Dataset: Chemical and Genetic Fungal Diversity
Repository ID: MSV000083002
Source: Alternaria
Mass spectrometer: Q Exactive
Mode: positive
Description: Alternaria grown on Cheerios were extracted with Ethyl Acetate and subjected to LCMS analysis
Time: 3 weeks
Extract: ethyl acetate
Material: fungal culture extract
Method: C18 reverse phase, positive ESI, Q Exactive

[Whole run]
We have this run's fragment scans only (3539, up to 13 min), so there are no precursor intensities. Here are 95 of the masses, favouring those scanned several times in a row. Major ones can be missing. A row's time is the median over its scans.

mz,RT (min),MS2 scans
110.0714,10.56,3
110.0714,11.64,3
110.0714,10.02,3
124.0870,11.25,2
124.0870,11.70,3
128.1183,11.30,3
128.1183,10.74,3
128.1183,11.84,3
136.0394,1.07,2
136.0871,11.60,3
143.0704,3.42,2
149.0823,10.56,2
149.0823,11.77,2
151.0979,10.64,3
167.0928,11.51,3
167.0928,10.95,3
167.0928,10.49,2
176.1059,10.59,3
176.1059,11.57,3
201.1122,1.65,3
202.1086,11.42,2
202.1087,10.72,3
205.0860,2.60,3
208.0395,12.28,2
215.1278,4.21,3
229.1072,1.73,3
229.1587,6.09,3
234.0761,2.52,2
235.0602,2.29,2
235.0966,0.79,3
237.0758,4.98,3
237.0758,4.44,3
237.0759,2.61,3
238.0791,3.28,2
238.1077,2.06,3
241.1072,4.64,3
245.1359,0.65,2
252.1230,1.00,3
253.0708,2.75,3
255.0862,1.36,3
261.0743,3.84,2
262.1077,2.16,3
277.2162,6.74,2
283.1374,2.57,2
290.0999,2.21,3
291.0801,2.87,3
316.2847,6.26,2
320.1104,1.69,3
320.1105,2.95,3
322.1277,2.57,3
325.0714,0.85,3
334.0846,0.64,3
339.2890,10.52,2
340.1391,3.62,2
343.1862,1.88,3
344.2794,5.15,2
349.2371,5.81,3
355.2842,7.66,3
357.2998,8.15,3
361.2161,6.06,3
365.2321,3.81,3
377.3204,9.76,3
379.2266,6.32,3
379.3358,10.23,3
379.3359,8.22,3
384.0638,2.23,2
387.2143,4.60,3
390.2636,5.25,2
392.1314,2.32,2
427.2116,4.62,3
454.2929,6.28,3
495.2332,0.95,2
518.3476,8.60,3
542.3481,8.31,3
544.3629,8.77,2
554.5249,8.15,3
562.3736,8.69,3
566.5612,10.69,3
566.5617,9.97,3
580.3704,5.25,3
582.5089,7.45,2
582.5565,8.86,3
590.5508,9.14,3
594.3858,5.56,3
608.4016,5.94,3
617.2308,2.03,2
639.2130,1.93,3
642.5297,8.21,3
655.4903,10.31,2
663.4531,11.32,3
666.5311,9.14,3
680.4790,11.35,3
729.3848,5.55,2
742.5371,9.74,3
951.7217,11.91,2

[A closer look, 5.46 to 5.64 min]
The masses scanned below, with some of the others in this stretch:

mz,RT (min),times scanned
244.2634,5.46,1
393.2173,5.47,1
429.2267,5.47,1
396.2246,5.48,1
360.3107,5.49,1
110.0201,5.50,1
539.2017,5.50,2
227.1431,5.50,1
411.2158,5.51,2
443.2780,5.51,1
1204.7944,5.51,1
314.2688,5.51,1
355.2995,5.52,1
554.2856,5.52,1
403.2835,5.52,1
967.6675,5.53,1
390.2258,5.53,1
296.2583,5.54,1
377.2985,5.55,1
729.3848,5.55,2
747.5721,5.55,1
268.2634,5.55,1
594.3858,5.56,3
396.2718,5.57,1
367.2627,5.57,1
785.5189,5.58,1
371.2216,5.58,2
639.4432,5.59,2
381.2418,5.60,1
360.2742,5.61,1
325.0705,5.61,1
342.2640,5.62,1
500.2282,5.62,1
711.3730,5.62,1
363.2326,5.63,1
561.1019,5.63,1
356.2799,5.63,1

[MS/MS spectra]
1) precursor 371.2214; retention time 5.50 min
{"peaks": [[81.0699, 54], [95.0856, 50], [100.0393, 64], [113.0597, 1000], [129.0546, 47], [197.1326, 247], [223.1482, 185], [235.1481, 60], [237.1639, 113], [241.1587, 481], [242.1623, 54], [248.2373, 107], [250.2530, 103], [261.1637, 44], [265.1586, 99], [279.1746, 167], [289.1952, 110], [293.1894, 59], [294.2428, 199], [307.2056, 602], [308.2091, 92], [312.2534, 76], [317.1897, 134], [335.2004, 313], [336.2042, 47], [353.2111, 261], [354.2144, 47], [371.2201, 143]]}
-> Composition C23H31O4+; not identified further.
Annotated peaks: m/z 371.2201 precursor | m/z 353.2111 C23H29O3+ (loss of H2O) | m/z 335.2004 C23H27O2+ (loss of 2 H2O) | m/z 317.1897 C23H25O+ (loss of 3 H2O) | m/z 307.2056 C22H27O+ (loss of CH2O2 + H2O) | m/z 293.1894 C21H25O+ (loss of C2H6O3) | m/z 289.1952 C22H25+ | m/z 279.1746 C20H23O+ (loss of C3H8O3) | m/z 265.1586 C19H21O+ | m/z 261.1637 C20H21+ | m/z 241.1587 C17H21O+ | m/z 237.1639 C18H21+ | m/z 235.1481 C18H19+ | m/z 223.1482 C17H19+ | m/z 197.1326 C15H17+ | m/z 129.0546 C6H9O3+ | m/z 113.0597 C6H9O2+ | m/z 95.0856 C7H11+ | m/z 81.0699 C6H9+

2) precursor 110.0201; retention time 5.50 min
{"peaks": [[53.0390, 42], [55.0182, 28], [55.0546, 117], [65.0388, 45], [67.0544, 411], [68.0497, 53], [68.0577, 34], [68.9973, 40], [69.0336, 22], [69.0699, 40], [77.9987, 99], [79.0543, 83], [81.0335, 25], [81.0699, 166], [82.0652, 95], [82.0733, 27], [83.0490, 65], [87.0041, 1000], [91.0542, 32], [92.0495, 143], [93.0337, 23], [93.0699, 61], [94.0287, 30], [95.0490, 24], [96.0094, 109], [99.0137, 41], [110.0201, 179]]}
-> Unknown.

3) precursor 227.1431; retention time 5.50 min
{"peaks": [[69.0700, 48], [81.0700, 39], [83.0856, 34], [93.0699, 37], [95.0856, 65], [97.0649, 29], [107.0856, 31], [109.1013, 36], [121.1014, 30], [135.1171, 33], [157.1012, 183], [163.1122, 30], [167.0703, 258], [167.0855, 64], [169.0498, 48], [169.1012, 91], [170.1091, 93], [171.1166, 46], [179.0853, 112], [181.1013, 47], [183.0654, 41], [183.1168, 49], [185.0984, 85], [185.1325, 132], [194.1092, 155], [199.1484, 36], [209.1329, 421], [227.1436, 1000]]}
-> Composition C16H19O+; not identified further.
Annotated peaks: m/z 227.1436 precursor | m/z 209.1329 C16H17+ (loss of H2O) | m/z 199.1484 C15H19+ (loss of CO) | m/z 194.1092 C15H14+• | m/z 185.1325 C14H17+ (loss of C2H2O) | m/z 183.1168 C14H15+ (loss of C2H4O) | m/z 181.1013 C14H13+ (loss of C2H6O) | m/z 179.0853 C14H11+ | m/z 171.1166 C13H15+ (loss of C3H4O) | m/z 170.1091 C13H14+• | m/z 169.1012 C13H13+ (loss of C3H6O) | m/z 167.0855 C13H11+ (loss of C3H8O) | m/z 163.1122 C11H15O+ (loss of C5H4) | m/z 157.1012 C12H13+ (loss of C4H6O) | m/z 135.1171 C10H15+ (loss of C6H4O) | m/z 109.1013 C8H13+ | m/z 107.0856 C8H11+ | m/z 97.0649 C6H9O+ | m/z 95.0856 C7H11+ | m/z 93.0699 C7H9+ | m/z 83.0856 C6H11+ | m/z 81.0700 C6H9+ | m/z 69.0700 C5H9+

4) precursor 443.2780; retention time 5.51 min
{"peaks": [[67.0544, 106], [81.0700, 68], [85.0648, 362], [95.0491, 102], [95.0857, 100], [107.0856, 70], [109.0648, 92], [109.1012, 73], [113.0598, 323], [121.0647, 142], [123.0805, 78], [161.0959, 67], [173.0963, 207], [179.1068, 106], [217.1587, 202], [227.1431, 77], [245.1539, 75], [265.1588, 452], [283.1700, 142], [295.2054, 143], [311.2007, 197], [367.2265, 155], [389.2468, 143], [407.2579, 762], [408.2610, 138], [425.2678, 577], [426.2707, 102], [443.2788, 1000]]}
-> Composition C27H39O5+; not identified further.
Annotated peaks: m/z 443.2788 precursor | m/z 425.2678 C27H37O4+ (loss of H2O) | m/z 407.2579 C27H35O3+ (loss of 2 H2O) | m/z 389.2468 C27H33O2+ (loss of 3 H2O) | m/z 367.2265 C24H31O3+ (loss of C3H8O2) | m/z 311.2007 C21H27O2+ | m/z 295.2054 C21H27O+ | m/z 283.1700 C19H23O2+ | m/z 265.1588 C19H21O+ | m/z 245.1539 C16H21O2+ | m/z 227.1431 C16H19O+ | m/z 217.1587 C15H21O+ | m/z 179.1068 C11H15O2+ | m/z 173.0963 C12H13O+ | m/z 161.0959 C11H13O+ | m/z 123.0805 C8H11O+ | m/z 121.0647 C8H9O+ | m/z 113.0598 C6H9O2+ | m/z 109.1012 C8H13+ | m/z 109.0648 C7H9O+ | m/z 107.0856 C8H11+ | m/z 95.0857 C7H11+ | m/z 95.0491 C6H7O+ | m/z 85.0648 C5H9O+ | m/z 81.0700 C6H9+ | m/z 67.0544 C5H7+

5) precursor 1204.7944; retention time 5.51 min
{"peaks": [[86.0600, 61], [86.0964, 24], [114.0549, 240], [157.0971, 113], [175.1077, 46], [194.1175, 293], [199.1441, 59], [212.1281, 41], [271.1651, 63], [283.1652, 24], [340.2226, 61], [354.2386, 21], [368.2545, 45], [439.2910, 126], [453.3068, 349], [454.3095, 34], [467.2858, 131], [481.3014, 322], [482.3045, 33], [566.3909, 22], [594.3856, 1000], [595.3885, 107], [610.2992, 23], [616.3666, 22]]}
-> Likely formula C30H51N5O7 ([2M+NH4]+, ion C60H106N11O14+). Another ion of the same compound would help confirm this.
Annotated peaks: m/z 340.2226 C17H30N3O4+ | m/z 271.1651 C13H23N2O4+ | m/z 212.1281 C11H18NO3+ | m/z 199.1441 C10H19N2O2+ | m/z 194.1175 C11H16NO2+ | m/z 175.1077 C7H15N2O3+ | m/z 157.0971 C7H13N2O2+ | m/z 114.0549 C5H8NO2+ | m/z 86.0600 C4H8NO+

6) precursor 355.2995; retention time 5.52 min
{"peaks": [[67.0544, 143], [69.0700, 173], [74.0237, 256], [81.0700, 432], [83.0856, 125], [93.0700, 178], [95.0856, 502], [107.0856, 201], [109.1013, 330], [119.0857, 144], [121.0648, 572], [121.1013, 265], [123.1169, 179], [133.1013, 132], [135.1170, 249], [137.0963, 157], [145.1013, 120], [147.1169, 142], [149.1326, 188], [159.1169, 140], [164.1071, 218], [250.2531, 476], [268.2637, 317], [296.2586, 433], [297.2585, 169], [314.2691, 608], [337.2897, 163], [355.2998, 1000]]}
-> Composition C25H39O+; not identified further.
Annotated peaks: m/z 355.2998 precursor | m/z 337.2897 C25H37+ (loss of H2O) | m/z 297.2585 C22H33+ (loss of C3H6O) | m/z 159.1169 C12H15+ | m/z 149.1326 C11H17+ | m/z 147.1169 C11H15+ | m/z 145.1013 C11H13+ | m/z 137.0963 C9H13O+ | m/z 135.1170 C10H15+ | m/z 133.1013 C10H13+ | m/z 123.1169 C9H15+ | m/z 121.0648 C8H9O+ | m/z 119.0857 C9H11+ | m/z 109.1013 C8H13+ | m/z 107.0856 C8H11+ | m/z 95.0856 C7H11+ | m/z 93.0700 C7H9+ | m/z 83.0856 C6H11+ | m/z 81.0700 C6H9+ | m/z 69.0700 C5H9+ | m/z 67.0544 C5H7+

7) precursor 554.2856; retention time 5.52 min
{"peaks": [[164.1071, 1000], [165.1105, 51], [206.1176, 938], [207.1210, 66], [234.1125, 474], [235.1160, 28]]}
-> Ion formula probably C30H40N3O7+.
Annotated peaks: m/z 234.1125 C13H16NO3+ | m/z 206.1176 C12H16NO2+ | m/z 164.1071 C10H14NO+

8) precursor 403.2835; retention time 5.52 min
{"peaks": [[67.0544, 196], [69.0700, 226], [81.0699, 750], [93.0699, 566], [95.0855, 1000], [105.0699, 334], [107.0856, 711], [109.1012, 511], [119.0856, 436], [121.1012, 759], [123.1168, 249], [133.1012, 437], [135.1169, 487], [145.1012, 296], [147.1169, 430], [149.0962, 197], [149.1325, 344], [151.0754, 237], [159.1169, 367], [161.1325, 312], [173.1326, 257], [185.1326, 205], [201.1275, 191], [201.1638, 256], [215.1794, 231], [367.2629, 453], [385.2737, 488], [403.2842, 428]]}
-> [M+H]+ of C25H38O4; best candidate, uncertain: terpestacin, CC1=CCC2(C)C(=O)C(O)=C(C(C)CO)C2CC=C(C)C(O)CCC(C)=CCC1.
Annotated peaks: m/z 403.2842 precursor | m/z 385.2737 C25H37O3+ (loss of H2O) | m/z 367.2629 C25H35O2+ (loss of 2 H2O) | m/z 215.1794 C16H23+ | m/z 201.1638 C15H21+ | m/z 201.1275 C14H17O+ | m/z 185.1326 C14H17+ | m/z 173.1326 C13H17+ | m/z 161.1325 C12H17+ | m/z 159.1169 C12H15+ | m/z 151.0754 C9H11O2+ | m/z 149.1325 C11H17+ | m/z 149.0962 C10H13O+ | m/z 147.1169 C11H15+ | m/z 145.1012 C11H13+ | m/z 135.1169 C10H15+ | m/z 133.1012 C10H13+ | m/z 123.1168 C9H15+ | m/z 119.0856 C9H11+ | m/z 109.1012 C8H13+ | m/z 107.0856 C8H11+ | m/z 105.0699 C8H9+ | m/z 95.0855 C7H11+ | m/z 93.0699 C7H9+ | m/z 81.0699 C6H9+ | m/z 69.0700 C5H9+ | m/z 67.0544 C5H7+
Chance of each structure for C25H38O4 [M+H]+: terpestacin, CC1=CCC2(C)C(=O)C(O)=C(C(C)CO)C2CC=C(C)C(O)CCC(C)=CCC1 (0.51) | something else (0.49)

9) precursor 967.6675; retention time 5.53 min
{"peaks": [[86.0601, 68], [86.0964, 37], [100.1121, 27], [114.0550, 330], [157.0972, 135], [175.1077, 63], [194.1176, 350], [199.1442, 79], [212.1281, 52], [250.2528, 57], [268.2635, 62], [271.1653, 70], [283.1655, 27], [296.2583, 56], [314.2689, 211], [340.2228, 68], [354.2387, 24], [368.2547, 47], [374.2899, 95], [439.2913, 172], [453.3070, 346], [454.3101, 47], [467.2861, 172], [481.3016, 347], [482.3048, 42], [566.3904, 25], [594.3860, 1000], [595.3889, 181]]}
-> Small ions: 157.0972 C7H13N2O2+, 114.0550 C5H8NO2+, 86.0601 C4H8NO+.

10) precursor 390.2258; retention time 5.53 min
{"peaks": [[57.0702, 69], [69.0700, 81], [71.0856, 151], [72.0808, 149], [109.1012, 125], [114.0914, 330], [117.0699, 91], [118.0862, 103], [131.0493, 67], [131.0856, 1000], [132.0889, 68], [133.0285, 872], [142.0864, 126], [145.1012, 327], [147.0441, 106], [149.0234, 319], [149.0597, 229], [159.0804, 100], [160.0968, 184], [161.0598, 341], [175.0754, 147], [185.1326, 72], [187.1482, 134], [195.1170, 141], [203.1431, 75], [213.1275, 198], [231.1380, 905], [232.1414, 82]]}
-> Composition C22H32NO5+; not identified further.
Annotated peaks: m/z 231.1380 C15H19O2+ | m/z 213.1275 C15H17O+ | m/z 203.1431 C14H19O+ | m/z 195.1170 C15H15+ | m/z 187.1482 C14H19+ | m/z 185.1326 C14H17+ | m/z 175.0754 C11H11O2+ | m/z 161.0598 C10H9O2+ | m/z 160.0968 C7H14NO3+ | m/z 159.0804 C11H11O+ | m/z 149.0597 C9H9O2+ | m/z 149.0234 C8H5O3+ | m/z 147.0441 C9H7O2+ | m/z 145.1012 C11H13+ | m/z 142.0864 C7H12NO2+ | m/z 133.0285 C8H5O2+ | m/z 131.0856 C10H11+ | m/z 131.0493 C9H7O+ | m/z 118.0862 C5H12NO2+ | m/z 117.0699 C9H9+ | m/z 114.0914 C6H12NO+ | m/z 109.1012 C8H13+ | m/z 72.0808 C4H10N+ | m/z 71.0856 C5H11+ | m/z 69.0700 C5H9+ | m/z 57.0702 C4H9+

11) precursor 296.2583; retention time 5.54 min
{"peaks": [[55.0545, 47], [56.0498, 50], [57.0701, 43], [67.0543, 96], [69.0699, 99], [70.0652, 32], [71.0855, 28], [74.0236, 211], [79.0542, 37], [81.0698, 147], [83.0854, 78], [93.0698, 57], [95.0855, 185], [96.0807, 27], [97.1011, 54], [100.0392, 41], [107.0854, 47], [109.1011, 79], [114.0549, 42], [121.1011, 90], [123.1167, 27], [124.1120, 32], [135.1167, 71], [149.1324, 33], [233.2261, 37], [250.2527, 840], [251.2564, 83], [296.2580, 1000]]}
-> Composition C18H34NO2+; not identified further.
Annotated peaks: m/z 296.2580 precursor | m/z 250.2527 C17H32N+ (loss of CH2O2) | m/z 233.2261 C17H29+ (loss of CH5NO2) | m/z 135.1167 C10H15+ | m/z 114.0549 C5H8NO2+ | m/z 109.1011 C8H13+ | m/z 107.0854 C8H11+ | m/z 100.0392 C4H6NO2+ | m/z 97.1011 C7H13+ | m/z 95.0855 C7H11+ | m/z 93.0698 C7H9+ | m/z 83.0854 C6H11+ | m/z 81.0698 C6H9+ | m/z 79.0542 C6H7+ | m/z 74.0236 C2H4NO2+ | m/z 69.0699 C5H9+ | m/z 67.0543 C5H7+ | m/z 57.0701 C4H9+ | m/z 56.0498 C3H6N+ | m/z 55.0545 C4H7+

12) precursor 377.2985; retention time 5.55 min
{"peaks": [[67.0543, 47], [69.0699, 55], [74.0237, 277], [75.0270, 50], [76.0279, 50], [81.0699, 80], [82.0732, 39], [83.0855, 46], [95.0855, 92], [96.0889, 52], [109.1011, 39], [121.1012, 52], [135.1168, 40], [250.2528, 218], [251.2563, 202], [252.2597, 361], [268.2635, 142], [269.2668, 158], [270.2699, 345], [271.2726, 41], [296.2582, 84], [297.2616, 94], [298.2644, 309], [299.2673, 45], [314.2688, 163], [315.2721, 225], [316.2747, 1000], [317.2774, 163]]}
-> Small ions: 95.0855 C7H11+, 81.0699 C6H9+, 74.0237 C2H4NO2+, 69.0699 C5H9+.

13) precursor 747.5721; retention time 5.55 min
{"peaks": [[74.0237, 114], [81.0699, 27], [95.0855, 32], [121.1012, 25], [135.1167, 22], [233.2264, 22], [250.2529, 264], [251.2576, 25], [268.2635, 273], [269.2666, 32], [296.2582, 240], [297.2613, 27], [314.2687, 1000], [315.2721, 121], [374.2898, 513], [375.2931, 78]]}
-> Possibly a dimer of the ion at 374.2898. Formula candidates: C40H79N2O10+ 0.49. Small ions: 74.0237 C2H4NO2+.

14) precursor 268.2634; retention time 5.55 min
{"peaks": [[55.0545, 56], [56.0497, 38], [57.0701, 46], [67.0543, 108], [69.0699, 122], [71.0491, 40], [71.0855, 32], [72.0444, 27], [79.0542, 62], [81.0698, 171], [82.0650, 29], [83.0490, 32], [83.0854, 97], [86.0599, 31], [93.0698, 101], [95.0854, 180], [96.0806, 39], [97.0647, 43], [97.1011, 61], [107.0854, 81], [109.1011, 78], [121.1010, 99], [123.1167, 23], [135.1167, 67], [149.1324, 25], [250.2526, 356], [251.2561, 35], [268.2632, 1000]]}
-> Composition C17H34NO+; not identified further.
Annotated peaks: m/z 268.2632 precursor | m/z 250.2526 C17H32N+ (loss of H2O) | m/z 135.1167 C10H15+ | m/z 123.1167 C9H15+ | m/z 109.1011 C8H13+ | m/z 107.0854 C8H11+ | m/z 97.1011 C7H13+ | m/z 97.0647 C6H9O+ | m/z 96.0806 C6H10N+ | m/z 95.0854 C7H11+ | m/z 93.0698 C7H9+ | m/z 86.0599 C4H8NO+ | m/z 83.0854 C6H11+ | m/z 83.0490 C5H7O+ | m/z 82.0650 C5H8N+ | m/z 81.0698 C6H9+ | m/z 79.0542 C6H7+ | m/z 72.0444 C3H6NO+ | m/z 71.0855 C5H11+ | m/z 71.0491 C4H7O+ | m/z 69.0699 C5H9+ | m/z 67.0543 C5H7+ | m/z 57.0701 C4H9+ | m/z 56.0497 C3H6N+ | m/z 55.0545 C4H7+

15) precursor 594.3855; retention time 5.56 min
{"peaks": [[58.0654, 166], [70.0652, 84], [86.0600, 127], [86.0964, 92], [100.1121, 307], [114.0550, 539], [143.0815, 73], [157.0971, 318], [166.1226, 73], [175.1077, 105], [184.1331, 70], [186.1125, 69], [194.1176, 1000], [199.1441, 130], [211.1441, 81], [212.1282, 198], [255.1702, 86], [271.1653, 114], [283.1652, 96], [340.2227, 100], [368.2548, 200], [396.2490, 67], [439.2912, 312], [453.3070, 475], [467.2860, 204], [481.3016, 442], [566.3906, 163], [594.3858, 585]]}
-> Appears at about the same time as scan 5, and together they fit one molecule, C30H51N5O7, as [2M+NH4]+ there and [M+H]+ here. So this ion is probably C30H52N5O7+.
Annotated peaks: m/z 594.3858 precursor | m/z 566.3906 C29H52N5O6+ (loss of CO) | m/z 481.3016 C24H41N4O6+ | m/z 467.2860 C23H39N4O6+ | m/z 453.3070 C23H41N4O5+ | m/z 439.2912 C22H39N4O5+ | m/z 396.2490 C20H34N3O5+ | m/z 368.2548 C19H34N3O4+ | m/z 340.2227 C17H30N3O4+ | m/z 283.1652 C14H23N2O4+ | m/z 271.1653 C13H23N2O4+ | m/z 255.1702 C13H23N2O3+ | m/z 212.1282 C11H18NO3+ | m/z 211.1441 C11H19N2O2+ | m/z 199.1441 C10H19N2O2+ | m/z 194.1176 C11H16NO2+ | m/z 186.1125 C9H16NO3+ | m/z 184.1331 C10H18NO2+ | m/z 175.1077 C7H15N2O3+ | m/z 166.1226 C10H16NO+ | m/z 157.0971 C7H13N2O2+ | m/z 143.0815 C6H11N2O2+ | m/z 114.0550 C5H8NO2+ | m/z 100.1121 C6H14N+ | m/z 86.0964 C5H12N+ | m/z 86.0600 C4H8NO+ | m/z 70.0652 C4H8N+ | m/z 58.0654 C3H8N+

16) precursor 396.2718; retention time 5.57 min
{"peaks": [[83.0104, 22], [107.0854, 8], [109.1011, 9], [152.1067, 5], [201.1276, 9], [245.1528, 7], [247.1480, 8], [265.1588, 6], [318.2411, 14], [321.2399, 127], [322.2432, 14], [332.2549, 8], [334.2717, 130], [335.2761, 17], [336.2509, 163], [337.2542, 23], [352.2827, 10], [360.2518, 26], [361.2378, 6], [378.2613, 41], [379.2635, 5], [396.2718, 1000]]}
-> Ion formula probably C20H39NNaO5+.
Annotated peaks: m/z 396.2718 precursor | m/z 378.2613 C20H37NNaO4+ (loss of H2O) | m/z 352.2827 C19H39NNaO3+ (loss of CO2) | m/z 336.2509 C18H35NNaO3+ (loss of C2H4O2) | m/z 334.2717 C19H37NNaO2+ (loss of CH2O3) | m/z 332.2549 C19H35NNaO2+ (loss of CH2O2 + H2O) | m/z 321.2399 C18H34NaO3+ (loss of C2H5NO2) | m/z 318.2411 C18H33NNaO2+ (loss of C2H6O3) | m/z 201.1276 C14H17O+ | m/z 109.1011 C8H13+ | m/z 107.0854 C8H11+ | m/z 83.0104 C2H4NaO2+

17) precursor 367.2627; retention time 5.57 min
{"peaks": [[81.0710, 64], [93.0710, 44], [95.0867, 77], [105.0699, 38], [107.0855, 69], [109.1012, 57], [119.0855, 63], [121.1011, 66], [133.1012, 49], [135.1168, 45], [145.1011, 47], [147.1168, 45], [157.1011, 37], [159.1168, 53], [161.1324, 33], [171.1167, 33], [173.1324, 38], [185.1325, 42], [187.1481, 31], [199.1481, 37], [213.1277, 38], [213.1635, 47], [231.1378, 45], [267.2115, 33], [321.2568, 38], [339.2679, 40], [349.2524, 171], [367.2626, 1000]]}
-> Composition C25H35O2+; not identified further.
Annotated peaks: m/z 367.2626 precursor | m/z 349.2524 C25H33O+ (loss of H2O) | m/z 339.2679 C24H35O+ (loss of CO) | m/z 321.2568 C24H33+ (loss of CH2O2) | m/z 267.2115 C20H27+ | m/z 231.1378 C15H19O2+ | m/z 213.1635 C16H21+ | m/z 213.1277 C15H17O+ | m/z 199.1481 C15H19+ | m/z 187.1481 C14H19+ | m/z 185.1325 C14H17+ | m/z 173.1324 C13H17+ | m/z 171.1167 C13H15+ | m/z 161.1324 C12H17+ | m/z 159.1168 C12H15+ | m/z 157.1011 C12H13+ | m/z 147.1168 C11H15+ | m/z 145.1011 C11H13+ | m/z 135.1168 C10H15+ | m/z 133.1012 C10H13+ | m/z 119.0855 C9H11+ | m/z 109.1012 C8H13+ | m/z 107.0855 C8H11+ | m/z 105.0699 C8H9+

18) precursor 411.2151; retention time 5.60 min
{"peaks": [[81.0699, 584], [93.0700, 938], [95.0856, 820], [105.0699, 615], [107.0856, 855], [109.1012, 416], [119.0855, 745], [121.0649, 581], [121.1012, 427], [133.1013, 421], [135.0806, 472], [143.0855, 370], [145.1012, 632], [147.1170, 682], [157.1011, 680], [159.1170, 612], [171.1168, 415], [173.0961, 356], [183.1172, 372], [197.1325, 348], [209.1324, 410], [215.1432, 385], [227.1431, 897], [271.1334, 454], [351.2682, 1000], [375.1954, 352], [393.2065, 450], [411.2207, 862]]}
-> Likely formula C23H32O5 ([M+Na]+, ion C23H32NaO5+). This scan alone may not settle the call.
Annotated peaks: m/z 271.1334 C17H19O3+ | m/z 227.1431 C16H19O+ | m/z 215.1432 C15H19O+ | m/z 209.1324 C16H17+ | m/z 197.1325 C15H17+ | m/z 183.1172 C14H15+ | m/z 173.0961 C12H13O+ | m/z 171.1168 C13H15+ | m/z 159.1170 C12H15+ | m/z 157.1011 C12H13+ | m/z 147.1170 C11H15+ | m/z 145.1012 C11H13+ | m/z 143.0855 C11H11+ | m/z 135.0806 C9H11O+ | m/z 133.1013 C10H13+ | m/z 121.0649 C8H9O+ | m/z 119.0855 C9H11+ | m/z 109.1012 C8H13+ | m/z 107.0856 C8H11+ | m/z 105.0699 C8H9+ | m/z 95.0856 C7H11+ | m/z 93.0700 C7H9+ | m/z 81.0699 C6H9+

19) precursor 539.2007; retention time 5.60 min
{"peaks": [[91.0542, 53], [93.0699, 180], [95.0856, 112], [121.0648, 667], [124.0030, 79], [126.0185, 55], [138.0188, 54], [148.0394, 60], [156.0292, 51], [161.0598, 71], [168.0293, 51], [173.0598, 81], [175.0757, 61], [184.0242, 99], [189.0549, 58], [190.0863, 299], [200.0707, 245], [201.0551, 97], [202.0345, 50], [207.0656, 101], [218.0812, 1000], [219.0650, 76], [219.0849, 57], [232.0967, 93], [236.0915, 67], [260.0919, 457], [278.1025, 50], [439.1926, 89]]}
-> Small ions: 156.0292 C6H6NO4+, 126.0185 C5H4NO3+, 121.0648 C8H9O+, 95.0856 C7H11+, 93.0699 C7H9+, 91.0542 C7H7+.

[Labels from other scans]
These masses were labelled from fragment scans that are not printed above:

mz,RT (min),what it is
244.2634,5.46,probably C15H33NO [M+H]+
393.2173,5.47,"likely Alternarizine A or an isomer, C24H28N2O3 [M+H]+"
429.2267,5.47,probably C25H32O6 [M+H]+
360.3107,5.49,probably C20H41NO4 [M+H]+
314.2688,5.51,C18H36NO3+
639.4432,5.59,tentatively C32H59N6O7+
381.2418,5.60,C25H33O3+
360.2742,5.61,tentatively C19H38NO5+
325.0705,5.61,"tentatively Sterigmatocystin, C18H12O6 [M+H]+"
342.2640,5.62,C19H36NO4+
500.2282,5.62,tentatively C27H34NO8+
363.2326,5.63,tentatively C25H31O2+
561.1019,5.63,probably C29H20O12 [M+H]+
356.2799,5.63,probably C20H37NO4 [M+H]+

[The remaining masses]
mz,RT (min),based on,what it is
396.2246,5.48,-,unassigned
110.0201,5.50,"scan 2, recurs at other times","unassigned (perhaps background, or a peak's tail)"
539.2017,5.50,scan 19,unassigned
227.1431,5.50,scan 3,C16H19O+
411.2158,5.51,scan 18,probably C23H32O5 [M+Na]+
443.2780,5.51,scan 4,C27H39O5+
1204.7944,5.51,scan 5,probably C30H51N5O7 [2M+NH4]+
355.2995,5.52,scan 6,C25H39O+
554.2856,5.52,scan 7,tentatively C30H40N3O7+
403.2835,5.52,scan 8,"tentatively terpestacin, C25H38O4 [M+H]+"
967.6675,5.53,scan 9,unassigned
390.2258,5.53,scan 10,C22H32NO5+
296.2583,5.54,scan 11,C18H34NO2+
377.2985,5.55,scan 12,unassigned
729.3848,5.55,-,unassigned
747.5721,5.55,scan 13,unassigned
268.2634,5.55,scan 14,C17H34NO+
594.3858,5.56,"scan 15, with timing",probably [M+H]+ of the molecule that gives 1204.7944 (C30H51N5O7)
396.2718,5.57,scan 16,tentatively C20H39NNaO5+
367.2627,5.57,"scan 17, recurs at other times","C25H35O2+ (perhaps background, or a peak's tail)"
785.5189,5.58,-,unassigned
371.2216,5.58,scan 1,C23H31O4+
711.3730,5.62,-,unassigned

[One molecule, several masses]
- At 5.51 min, 2 masses probably come from one molecule, C30H51N5O7: 1204.7944 [2M+NH4]+ and 594.3858 [M+H]+.